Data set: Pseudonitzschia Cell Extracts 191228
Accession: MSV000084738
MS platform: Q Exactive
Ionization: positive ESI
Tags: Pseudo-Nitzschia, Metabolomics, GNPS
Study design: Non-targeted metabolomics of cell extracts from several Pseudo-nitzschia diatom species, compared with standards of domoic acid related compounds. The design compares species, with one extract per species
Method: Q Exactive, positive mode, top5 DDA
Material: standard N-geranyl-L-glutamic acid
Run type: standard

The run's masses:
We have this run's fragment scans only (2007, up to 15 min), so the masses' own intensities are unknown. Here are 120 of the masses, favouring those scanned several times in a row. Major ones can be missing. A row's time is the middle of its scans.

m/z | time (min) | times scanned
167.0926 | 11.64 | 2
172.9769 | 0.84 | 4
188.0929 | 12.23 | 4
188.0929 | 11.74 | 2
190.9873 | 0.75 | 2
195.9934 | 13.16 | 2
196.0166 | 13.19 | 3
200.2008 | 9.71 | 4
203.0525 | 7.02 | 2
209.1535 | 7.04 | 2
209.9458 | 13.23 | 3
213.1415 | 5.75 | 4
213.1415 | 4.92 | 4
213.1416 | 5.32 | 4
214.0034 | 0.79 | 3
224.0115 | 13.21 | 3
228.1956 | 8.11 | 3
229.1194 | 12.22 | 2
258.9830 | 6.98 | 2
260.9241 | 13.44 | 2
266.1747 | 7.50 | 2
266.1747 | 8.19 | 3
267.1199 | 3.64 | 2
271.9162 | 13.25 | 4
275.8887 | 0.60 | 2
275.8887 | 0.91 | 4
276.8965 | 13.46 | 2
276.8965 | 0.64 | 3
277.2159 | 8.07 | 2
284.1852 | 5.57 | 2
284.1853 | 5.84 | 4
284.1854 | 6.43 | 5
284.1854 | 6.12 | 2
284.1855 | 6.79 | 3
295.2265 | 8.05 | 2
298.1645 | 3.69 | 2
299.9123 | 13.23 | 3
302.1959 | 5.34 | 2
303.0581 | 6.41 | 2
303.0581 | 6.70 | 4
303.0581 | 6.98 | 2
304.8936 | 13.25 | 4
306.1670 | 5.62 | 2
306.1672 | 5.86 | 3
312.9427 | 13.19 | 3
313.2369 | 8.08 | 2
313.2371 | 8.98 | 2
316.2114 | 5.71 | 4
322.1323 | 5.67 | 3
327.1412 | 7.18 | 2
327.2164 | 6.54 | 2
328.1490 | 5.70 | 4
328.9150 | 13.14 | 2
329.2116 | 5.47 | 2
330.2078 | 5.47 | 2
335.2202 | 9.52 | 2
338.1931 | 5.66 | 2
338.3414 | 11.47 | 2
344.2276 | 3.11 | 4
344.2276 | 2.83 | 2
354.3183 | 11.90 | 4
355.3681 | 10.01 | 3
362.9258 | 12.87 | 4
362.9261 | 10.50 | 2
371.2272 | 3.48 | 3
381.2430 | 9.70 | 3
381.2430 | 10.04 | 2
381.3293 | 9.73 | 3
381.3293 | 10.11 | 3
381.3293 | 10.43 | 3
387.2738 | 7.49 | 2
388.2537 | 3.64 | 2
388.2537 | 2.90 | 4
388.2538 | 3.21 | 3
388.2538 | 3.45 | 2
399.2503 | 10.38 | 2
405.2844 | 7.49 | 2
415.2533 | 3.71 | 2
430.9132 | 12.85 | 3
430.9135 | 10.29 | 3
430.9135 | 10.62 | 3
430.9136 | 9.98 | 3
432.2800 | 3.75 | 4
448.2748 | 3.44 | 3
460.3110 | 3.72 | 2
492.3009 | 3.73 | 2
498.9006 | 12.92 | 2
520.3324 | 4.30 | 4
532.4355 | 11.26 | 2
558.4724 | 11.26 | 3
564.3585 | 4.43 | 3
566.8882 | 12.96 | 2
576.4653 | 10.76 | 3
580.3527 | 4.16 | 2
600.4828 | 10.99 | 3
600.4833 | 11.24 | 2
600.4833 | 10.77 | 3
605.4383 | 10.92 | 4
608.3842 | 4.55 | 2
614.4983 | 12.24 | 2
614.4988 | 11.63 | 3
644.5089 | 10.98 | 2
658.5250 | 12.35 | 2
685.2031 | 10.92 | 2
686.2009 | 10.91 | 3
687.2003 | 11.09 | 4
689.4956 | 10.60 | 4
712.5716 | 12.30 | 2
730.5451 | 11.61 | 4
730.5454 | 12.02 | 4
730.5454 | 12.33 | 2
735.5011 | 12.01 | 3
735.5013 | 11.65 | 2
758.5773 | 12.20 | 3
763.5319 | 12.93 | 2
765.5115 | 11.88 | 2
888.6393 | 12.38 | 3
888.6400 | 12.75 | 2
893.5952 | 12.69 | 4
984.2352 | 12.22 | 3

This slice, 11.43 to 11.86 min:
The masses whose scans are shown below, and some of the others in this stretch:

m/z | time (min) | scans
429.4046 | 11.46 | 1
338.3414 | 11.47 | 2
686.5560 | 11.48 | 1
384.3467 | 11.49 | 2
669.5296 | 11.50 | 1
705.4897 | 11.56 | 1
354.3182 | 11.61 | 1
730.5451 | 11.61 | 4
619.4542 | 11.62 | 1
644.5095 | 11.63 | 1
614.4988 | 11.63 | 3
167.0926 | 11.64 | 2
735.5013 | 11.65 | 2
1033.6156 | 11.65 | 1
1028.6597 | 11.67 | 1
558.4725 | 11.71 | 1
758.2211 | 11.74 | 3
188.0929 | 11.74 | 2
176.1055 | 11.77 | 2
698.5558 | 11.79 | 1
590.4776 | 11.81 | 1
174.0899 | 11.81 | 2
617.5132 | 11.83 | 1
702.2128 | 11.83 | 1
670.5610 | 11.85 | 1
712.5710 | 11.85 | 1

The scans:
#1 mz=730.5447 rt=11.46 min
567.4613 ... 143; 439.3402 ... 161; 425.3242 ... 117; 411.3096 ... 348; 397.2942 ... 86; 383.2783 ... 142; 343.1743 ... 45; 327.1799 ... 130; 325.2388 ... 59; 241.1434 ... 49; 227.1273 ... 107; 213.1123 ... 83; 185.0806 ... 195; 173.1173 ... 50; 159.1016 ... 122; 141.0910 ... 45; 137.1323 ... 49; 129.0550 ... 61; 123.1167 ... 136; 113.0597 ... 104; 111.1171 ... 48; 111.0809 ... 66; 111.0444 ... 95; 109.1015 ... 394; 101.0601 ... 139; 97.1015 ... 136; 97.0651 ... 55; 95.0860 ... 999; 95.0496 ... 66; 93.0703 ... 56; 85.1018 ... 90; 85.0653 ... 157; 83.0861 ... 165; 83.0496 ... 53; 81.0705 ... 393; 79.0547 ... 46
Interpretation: Unknown.

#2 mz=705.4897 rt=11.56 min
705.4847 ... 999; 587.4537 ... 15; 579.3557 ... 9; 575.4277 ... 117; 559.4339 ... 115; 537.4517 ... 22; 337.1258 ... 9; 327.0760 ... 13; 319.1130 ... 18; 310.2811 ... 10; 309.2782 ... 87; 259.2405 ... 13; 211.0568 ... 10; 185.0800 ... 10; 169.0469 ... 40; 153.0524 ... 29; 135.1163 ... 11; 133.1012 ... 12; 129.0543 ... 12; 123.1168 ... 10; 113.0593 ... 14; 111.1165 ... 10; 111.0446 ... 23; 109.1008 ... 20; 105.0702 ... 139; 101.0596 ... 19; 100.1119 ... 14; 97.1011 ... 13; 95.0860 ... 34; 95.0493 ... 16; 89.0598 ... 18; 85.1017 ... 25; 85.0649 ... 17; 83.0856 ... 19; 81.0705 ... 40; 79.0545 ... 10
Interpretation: Mass differences fit C6H10O4 to 559.4339.

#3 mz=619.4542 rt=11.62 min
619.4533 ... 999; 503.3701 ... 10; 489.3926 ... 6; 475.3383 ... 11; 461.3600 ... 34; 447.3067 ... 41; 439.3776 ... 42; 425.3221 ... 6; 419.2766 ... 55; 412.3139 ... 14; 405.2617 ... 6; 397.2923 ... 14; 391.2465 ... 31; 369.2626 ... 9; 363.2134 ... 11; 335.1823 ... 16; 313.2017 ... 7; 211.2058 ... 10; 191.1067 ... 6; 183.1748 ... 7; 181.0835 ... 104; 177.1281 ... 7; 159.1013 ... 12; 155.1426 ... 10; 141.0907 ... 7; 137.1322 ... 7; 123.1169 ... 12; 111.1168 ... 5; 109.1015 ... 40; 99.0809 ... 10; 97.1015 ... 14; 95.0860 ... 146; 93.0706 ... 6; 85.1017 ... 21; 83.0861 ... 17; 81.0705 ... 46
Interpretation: Ion formula probably C35H64NaO7+. (p = 0.81).
Peak assignments:
- 81.0705 C6H9+
- 83.0861 C6H11+
- 85.1017 C6H13+
- 95.0860 C7H11+
- 97.1015 C7H13+
- 99.0809 C6H11O+
- 109.1015 C8H13+
- 123.1169 C9H15+
- 137.1322 C10H17+
- 141.0907 C8H13O2+
- 155.1426 C10H19O+
- 159.1013 C8H15O3+
- 177.1281 C12H17O+
- 181.0835 C8H14NaO3+
- 183.1748 C12H23O+
- 211.2058 C14H27O+
- 313.2017 C17H29O5+
- 369.2626 C19H38NaO5+
- 391.2465 C21H36NaO5+
- 397.2923 C21H42NaO5+
- 419.2766 C23H40NaO5+
- 439.3776 C25H52NaO4+
- 461.3600 C27H50NaO4+
- 489.3926 C29H54NaO4+
- 619.4533 C35H64NaO7+ (precursor)

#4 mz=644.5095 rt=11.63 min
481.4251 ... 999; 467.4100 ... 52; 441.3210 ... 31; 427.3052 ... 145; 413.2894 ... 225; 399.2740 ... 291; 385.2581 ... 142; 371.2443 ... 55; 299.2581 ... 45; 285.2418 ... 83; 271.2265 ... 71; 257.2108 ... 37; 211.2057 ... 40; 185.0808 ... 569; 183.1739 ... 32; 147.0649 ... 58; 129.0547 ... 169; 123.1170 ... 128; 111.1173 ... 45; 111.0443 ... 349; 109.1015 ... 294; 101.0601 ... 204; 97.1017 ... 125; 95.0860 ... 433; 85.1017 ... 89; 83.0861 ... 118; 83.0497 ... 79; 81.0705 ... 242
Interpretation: Likely formula C36H66O8 ([M+NH4]+, ion C36H70NO8+). (p = 0.89).
Peak assignments:
- 81.0705 C6H9+
- 83.0497 C5H7O+
- 83.0861 C6H11+
- 85.1017 C6H13+
- 95.0860 C7H11+
- 97.1017 C7H13+
- 101.0601 C5H9O2+
- 109.1015 C8H13+
- 111.0443 C6H7O2+
- 111.1173 C8H15+
- 123.1170 C9H15+
- 129.0547 C6H9O3+
- 147.0649 C6H11O4+
- 185.0808 C9H13O4+
- 211.2057 C14H27O+
- 271.2265 C16H31O3+
- 299.2581 C18H35O3+
- 371.2443 C20H35O6+
- 399.2740 C22H39O6+
- 413.2894 C23H41O6+
- 427.3052 C24H43O6+
- 467.4100 C29H55O4+
- 481.4251 C30H57O4+

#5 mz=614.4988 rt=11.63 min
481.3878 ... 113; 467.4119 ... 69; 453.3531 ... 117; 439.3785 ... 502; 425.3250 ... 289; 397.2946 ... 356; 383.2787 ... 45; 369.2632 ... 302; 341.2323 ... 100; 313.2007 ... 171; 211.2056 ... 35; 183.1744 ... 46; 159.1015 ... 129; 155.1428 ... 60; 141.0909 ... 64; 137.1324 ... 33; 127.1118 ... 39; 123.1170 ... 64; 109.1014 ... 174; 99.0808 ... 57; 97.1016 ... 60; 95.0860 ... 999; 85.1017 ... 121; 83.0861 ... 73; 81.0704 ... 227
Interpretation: Ion formula probably C35H68NO7+.
Peak assignments:
- 81.0704 C6H9+
- 83.0861 C6H11+
- 85.1017 C6H13+
- 95.0860 C7H11+
- 97.1016 C7H13+
- 99.0808 C6H11O+
- 109.1014 C8H13+
- 123.1170 C9H15+
- 141.0909 C8H13O2+
- 155.1428 C10H19O+
- 159.1015 C8H15O3+
- 183.1744 C12H23O+
- 313.2007 C17H29O5+
- 341.2323 C19H33O5+
- 369.2632 C21H37O5+
- 397.2946 C23H41O5+
- 439.3785 C27H51O4+

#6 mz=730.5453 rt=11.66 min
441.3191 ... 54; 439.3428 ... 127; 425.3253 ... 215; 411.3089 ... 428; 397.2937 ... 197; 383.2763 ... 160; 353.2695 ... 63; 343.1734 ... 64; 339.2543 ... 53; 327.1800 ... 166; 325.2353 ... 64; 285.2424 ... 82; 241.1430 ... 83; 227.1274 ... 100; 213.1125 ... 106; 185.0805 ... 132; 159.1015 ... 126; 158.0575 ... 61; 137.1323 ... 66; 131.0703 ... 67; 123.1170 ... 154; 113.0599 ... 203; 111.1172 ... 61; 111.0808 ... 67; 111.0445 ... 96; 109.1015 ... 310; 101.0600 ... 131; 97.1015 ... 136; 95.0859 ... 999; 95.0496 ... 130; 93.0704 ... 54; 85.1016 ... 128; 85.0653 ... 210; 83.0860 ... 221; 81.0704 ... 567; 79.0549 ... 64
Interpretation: Ion formula probably C40H76NO10+. The call may need more than this one scan. (p = 0.61).
Peak assignments:
- 79.0549 C6H7+
- 81.0704 C6H9+
- 83.0860 C6H11+
- 85.0653 C5H9O+
- 85.1016 C6H13+
- 93.0704 C7H9+
- 95.0496 C6H7O+
- 95.0859 C7H11+
- 97.1015 C7H13+
- 101.0600 C5H9O2+
- 109.1015 C8H13+
- 111.0445 C6H7O2+
- 111.0808 C7H11O+
- 111.1172 C8H15+
- 113.0599 C6H9O2+
- 123.1170 C9H15+
- 131.0703 C6H11O3+
- 137.1323 C10H17+
- 159.1015 C8H15O3+
- 185.0805 C9H13O4+
- 213.1125 C11H17O4+
- 227.1274 C12H19O4+
- 241.1430 C13H21O4+
- 285.2424 C17H33O3+
- 327.1800 C17H27O6+
- 339.2543 C20H35O4+
- 353.2695 C21H37O4+
- 439.3428 C26H47O5+

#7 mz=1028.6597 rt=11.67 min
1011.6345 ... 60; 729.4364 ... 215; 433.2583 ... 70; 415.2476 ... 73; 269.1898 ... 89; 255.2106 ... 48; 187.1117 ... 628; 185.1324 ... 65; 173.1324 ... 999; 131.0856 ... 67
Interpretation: Not annotated.

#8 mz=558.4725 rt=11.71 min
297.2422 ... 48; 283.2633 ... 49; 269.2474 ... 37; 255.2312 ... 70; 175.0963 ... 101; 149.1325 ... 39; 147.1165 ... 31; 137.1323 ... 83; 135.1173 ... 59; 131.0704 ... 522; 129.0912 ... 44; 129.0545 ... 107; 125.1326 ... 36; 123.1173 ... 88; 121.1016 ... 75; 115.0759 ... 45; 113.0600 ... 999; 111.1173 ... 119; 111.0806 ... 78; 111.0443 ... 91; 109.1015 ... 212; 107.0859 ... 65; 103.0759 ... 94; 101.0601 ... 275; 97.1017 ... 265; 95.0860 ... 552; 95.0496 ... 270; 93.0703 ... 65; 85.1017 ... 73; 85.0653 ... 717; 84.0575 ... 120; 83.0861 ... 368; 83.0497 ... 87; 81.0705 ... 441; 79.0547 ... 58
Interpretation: Likely formula C32H60O6 ([M+NH4]+, ion C32H64NO6+). (p = 0.75).
Peak assignments:
- 79.0547 C6H7+
- 81.0705 C6H9+
- 83.0497 C5H7O+
- 83.0861 C6H11+
- 85.0653 C5H9O+
- 85.1017 C6H13+
- 93.0703 C7H9+
- 95.0496 C6H7O+
- 95.0860 C7H11+
- 97.1017 C7H13+
- 101.0601 C5H9O2+
- 103.0759 C5H11O2+
- 107.0859 C8H11+
- 109.1015 C8H13+
- 111.0443 C6H7O2+
- 111.0806 C7H11O+
- 111.1173 C8H15+
- 113.0600 C6H9O2+
- 115.0759 C6H11O2+
- 121.1016 C9H13+
- 123.1173 C9H15+
- 129.0545 C6H9O3+
- 129.0912 C7H13O2+
- 131.0704 C6H11O3+
- 135.1173 C10H15+
- 137.1323 C10H17+
- 175.0963 C8H15O4+
- 283.2633 C18H35O2+
- 297.2422 C18H33O3+

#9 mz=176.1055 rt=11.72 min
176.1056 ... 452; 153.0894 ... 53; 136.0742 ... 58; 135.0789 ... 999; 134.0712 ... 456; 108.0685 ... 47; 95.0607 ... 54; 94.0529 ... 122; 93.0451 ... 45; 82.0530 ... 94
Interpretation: Unknown.

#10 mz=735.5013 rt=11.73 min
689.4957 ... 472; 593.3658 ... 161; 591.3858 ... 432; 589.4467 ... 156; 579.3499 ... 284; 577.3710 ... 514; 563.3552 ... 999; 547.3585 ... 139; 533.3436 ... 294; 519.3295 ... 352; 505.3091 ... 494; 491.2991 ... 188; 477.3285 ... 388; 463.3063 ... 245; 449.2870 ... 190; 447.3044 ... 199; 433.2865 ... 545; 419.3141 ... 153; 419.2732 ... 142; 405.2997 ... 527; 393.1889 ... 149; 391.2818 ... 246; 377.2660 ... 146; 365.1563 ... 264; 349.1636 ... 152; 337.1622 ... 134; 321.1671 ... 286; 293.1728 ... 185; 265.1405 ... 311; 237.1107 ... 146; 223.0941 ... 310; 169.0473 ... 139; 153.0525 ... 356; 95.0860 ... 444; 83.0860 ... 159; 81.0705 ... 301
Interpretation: Ion formula probably C40H72NaO10+. (p = 0.63).
Peak assignments:
- 81.0705 C6H9+
- 83.0860 C6H11+
- 95.0860 C7H11+
- 153.0525 C6H10NaO3+
- 169.0473 C6H10NaO4+
- 223.0941 C10H16NaO4+
- 237.1107 C11H18NaO4+
- 293.1728 C15H26NaO4+
- 321.1671 C16H26NaO5+
- 337.1622 C16H26NaO6+
- 349.1636 C17H26NaO6+
- 377.2660 C21H38NaO4+
- 391.2818 C22H40NaO4+
- 393.1889 C19H30NaO7+
- 405.2997 C25H41O4+
- 419.3141 C24H44NaO4+
- 449.2870 C24H42NaO6+
- 463.3063 C27H43O6+
- 491.2991 C26H44NaO7+
- 519.3295 C28H48NaO7+
- 563.3552 C30H52NaO8+
- 577.3710 C31H54NaO8+
- 579.3499 C30H52NaO9+
- 593.3658 C31H54NaO9+
- 689.4957 C39H70NaO8+

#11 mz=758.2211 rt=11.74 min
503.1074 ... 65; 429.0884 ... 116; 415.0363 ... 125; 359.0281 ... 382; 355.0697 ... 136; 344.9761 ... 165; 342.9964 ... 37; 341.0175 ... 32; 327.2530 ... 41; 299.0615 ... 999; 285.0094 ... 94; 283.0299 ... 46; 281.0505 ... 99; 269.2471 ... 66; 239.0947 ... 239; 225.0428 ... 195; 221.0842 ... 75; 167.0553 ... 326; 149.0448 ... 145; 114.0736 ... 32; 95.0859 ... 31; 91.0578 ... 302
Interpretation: Reads as siloxane background ion. (p = 0.95)

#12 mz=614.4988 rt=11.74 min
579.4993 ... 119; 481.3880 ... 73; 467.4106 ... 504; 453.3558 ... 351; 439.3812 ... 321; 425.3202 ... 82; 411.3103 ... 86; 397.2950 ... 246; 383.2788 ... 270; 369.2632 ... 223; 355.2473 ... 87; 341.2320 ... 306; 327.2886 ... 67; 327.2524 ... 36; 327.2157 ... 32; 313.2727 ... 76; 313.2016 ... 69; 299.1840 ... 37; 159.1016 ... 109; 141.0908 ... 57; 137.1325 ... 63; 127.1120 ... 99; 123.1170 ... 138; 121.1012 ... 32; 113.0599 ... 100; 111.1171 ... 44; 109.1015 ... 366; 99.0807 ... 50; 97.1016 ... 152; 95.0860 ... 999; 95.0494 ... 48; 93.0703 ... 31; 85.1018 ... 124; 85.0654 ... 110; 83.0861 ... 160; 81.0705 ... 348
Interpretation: Ion formula probably C35H68NO7+.
Peak assignments:
- 81.0705 C6H9+
- 83.0861 C6H11+
- 85.0654 C5H9O+
- 85.1018 C6H13+
- 95.0494 C6H7O+
- 95.0860 C7H11+
- 97.1016 C7H13+
- 99.0807 C6H11O+
- 109.1015 C8H13+
- 111.1171 C8H15+
- 113.0599 C6H9O2+
- 123.1170 C9H15+
- 127.1120 C8H15O+
- 137.1325 C10H17+
- 141.0908 C8H13O2+
- 159.1016 C8H15O3+
- 313.2016 C17H29O5+
- 341.2320 C19H33O5+
- 369.2632 C21H37O5+
- 383.2788 C22H39O5+
- 397.2950 C23H41O5+
- 411.3103 C24H43O5+
- 467.4106 C29H55O4+

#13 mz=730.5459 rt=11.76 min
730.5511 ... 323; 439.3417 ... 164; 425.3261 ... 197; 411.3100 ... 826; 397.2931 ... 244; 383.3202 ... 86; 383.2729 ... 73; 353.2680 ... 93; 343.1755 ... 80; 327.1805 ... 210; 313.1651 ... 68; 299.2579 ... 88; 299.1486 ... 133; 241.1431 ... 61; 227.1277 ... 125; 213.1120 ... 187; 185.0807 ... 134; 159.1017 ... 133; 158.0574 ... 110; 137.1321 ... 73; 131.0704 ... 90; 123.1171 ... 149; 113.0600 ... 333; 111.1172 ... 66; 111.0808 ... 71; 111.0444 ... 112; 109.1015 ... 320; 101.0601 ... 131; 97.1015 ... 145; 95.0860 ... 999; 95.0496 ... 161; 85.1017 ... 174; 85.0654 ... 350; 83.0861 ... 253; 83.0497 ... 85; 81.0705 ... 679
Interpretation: Ion formula probably C40H76NO10+. The call may need more than this one scan. (p = 0.65).
Peak assignments:
- 81.0705 C6H9+
- 83.0497 C5H7O+
- 83.0861 C6H11+
- 85.0654 C5H9O+
- 85.1017 C6H13+
- 95.0496 C6H7O+
- 95.0860 C7H11+
- 97.1015 C7H13+
- 101.0601 C5H9O2+
- 109.1015 C8H13+
- 111.0444 C6H7O2+
- 111.0808 C7H11O+
- 111.1172 C8H15+
- 113.0600 C6H9O2+
- 123.1171 C9H15+
- 131.0704 C6H11O3+
- 137.1321 C10H17+
- 159.1017 C8H15O3+
- 185.0807 C9H13O4+
- 213.1120 C11H17O4+
- 227.1277 C12H19O4+
- 241.1431 C13H21O4+
- 299.1486 C15H23O6+
- 299.2579 C18H35O3+
- 313.1651 C16H25O6+
- 327.1805 C17H27O6+
- 343.1755 C17H27O7+
- 425.3261 C25H45O5+
- 439.3417 C26H47O5+
- 730.5511 C40H76NO10+ (precursor)

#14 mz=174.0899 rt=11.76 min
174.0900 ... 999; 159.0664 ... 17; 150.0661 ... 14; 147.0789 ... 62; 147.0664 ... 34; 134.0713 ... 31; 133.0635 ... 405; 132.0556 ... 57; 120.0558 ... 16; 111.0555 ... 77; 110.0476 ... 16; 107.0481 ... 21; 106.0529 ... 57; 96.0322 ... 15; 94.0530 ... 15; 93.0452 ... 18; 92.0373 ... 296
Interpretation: Mass differences fit HCN to 147.0789.

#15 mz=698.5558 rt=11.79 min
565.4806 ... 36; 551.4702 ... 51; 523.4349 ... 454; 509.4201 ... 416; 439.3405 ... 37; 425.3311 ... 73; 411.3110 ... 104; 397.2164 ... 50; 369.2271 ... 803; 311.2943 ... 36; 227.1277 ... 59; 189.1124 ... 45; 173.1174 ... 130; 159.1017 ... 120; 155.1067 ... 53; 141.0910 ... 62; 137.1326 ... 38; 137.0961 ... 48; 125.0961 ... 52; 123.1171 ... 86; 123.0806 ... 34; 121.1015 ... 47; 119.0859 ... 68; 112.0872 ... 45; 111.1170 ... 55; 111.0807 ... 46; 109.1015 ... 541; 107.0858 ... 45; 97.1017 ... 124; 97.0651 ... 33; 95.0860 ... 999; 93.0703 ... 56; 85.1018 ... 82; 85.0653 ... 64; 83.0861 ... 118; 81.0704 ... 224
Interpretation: Ion formula probably C40H76NO8+.
Peak assignments:
- 81.0704 C6H9+
- 83.0861 C6H11+
- 85.0653 C5H9O+
- 85.1018 C6H13+
- 93.0703 C7H9+
- 95.0860 C7H11+
- 97.1017 C7H13+
- 107.0858 C8H11+
- 109.1015 C8H13+
- 111.0807 C7H11O+
- 111.1170 C8H15+
- 119.0859 C9H11+
- 121.1015 C9H13+
- 123.1171 C9H15+
- 125.0961 C8H13O+
- 137.0961 C9H13O+
- 141.0910 C8H13O2+
- 155.1067 C9H15O2+
- 159.1017 C8H15O3+
- 173.1174 C9H17O3+
- 189.1124 C9H17O4+
- 227.1277 C12H19O4+
- 369.2271 C20H33O6+
- 411.3110 C24H43O5+
- 509.4201 C31H57O5+

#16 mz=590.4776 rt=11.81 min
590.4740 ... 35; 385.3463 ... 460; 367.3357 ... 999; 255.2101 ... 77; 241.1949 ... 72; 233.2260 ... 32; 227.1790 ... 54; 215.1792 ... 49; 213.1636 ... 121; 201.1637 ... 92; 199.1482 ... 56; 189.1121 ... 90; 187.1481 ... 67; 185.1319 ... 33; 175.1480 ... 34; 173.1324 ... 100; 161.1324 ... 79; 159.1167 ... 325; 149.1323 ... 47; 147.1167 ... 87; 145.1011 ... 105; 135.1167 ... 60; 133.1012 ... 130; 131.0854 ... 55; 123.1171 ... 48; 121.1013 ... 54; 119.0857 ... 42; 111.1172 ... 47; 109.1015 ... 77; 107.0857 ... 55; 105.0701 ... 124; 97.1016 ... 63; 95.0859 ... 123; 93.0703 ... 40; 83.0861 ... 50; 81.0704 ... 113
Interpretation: Level 4: C36H60O5 | [M+NH4]+.
Peak assignments:
- 81.0704 C6H9+
- 83.0861 C6H11+
- 93.0703 C7H9+
- 95.0859 C7H11+
- 97.1016 C7H13+
- 105.0701 C8H9+
- 107.0857 C8H11+
- 109.1015 C8H13+
- 111.1172 C8H15+
- 119.0857 C9H11+
- 121.1013 C9H13+
- 123.1171 C9H15+
- 131.0854 C10H11+
- 133.1012 C10H13+
- 135.1167 C10H15+
- 145.1011 C11H13+
- 147.1167 C11H15+
- 149.1323 C11H17+
- 159.1167 C12H15+
- 161.1324 C12H17+
- 173.1324 C13H17+
- 187.1481 C14H19+
- 189.1121 C9H17O4+
- 199.1482 C15H19+
- 201.1637 C15H21+
- 213.1636 C16H21+
- 215.1792 C16H23+
- 227.1790 C17H23+
- 241.1949 C18H25+
- 367.3357 C27H43+
- 385.3463 C27H45O+
- 590.4740 C36H64NO5+ (precursor)

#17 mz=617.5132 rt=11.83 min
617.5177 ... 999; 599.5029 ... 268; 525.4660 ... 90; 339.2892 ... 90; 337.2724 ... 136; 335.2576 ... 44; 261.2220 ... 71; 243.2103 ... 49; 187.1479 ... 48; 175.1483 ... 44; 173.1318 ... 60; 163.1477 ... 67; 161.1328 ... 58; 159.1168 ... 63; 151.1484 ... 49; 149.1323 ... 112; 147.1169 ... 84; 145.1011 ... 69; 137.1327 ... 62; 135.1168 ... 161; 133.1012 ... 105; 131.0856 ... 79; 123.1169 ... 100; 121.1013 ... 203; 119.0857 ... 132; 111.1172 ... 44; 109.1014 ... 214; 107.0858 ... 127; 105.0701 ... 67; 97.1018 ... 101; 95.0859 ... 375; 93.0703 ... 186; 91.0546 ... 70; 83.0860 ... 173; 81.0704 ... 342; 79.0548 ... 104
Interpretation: Ion formula probably C39H69O5+. (p = 0.70).
Peak assignments:
- 79.0548 C6H7+
- 81.0704 C6H9+
- 83.0860 C6H11+
- 91.0546 C7H7+
- 93.0703 C7H9+
- 95.0859 C7H11+
- 97.1018 C7H13+
- 105.0701 C8H9+
- 107.0858 C8H11+
- 109.1014 C8H13+
- 111.1172 C8H15+
- 119.0857 C9H11+
- 121.1013 C9H13+
- 123.1169 C9H15+
- 131.0856 C10H11+
- 133.1012 C10H13+
- 135.1168 C10H15+
- 137.1327 C10H17+
- 145.1011 C11H13+
- 147.1169 C11H15+
- 149.1323 C11H17+
- 151.1484 C11H19+
- 159.1168 C12H15+
- 161.1328 C12H17+
- 163.1477 C12H19+
- 175.1483 C13H19+
- 187.1479 C14H19+
- 243.2103 C18H27+
- 261.2220 C18H29O+
- 339.2892 C21H39O3+
- 599.5029 C39H67O4+
- 617.5177 C39H69O5+ (precursor)

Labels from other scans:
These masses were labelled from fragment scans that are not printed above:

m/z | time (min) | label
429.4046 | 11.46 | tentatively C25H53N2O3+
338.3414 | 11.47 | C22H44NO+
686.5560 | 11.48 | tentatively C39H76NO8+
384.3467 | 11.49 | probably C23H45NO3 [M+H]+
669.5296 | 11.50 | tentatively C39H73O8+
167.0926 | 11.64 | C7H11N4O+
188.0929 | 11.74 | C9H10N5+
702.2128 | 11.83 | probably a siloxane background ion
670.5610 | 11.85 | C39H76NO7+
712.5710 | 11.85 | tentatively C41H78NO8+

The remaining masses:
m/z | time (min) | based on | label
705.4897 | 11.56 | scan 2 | not assigned
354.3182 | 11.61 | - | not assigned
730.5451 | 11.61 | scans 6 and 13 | tentatively C40H76NO10+
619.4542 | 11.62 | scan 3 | tentatively C35H64NaO7+
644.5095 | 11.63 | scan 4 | probably C36H66O8 [M+NH4]+
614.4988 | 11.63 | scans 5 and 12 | tentatively C35H68NO7+
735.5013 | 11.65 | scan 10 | tentatively C40H72NaO10+
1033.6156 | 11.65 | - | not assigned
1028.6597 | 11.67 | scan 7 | not assigned
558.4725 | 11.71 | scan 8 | probably C32H60O6 [M+NH4]+
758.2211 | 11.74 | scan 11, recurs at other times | probably a siloxane background ion (perhaps background, or a peak's tail)
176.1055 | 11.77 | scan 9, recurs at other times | not assigned (perhaps background, or a peak's tail)
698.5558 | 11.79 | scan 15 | tentatively C40H76NO8+
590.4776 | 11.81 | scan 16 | probably C36H60O5 [M+NH4]+
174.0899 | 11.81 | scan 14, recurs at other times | not assigned (perhaps background, or a peak's tail)
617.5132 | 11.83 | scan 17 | tentatively C39H69O5+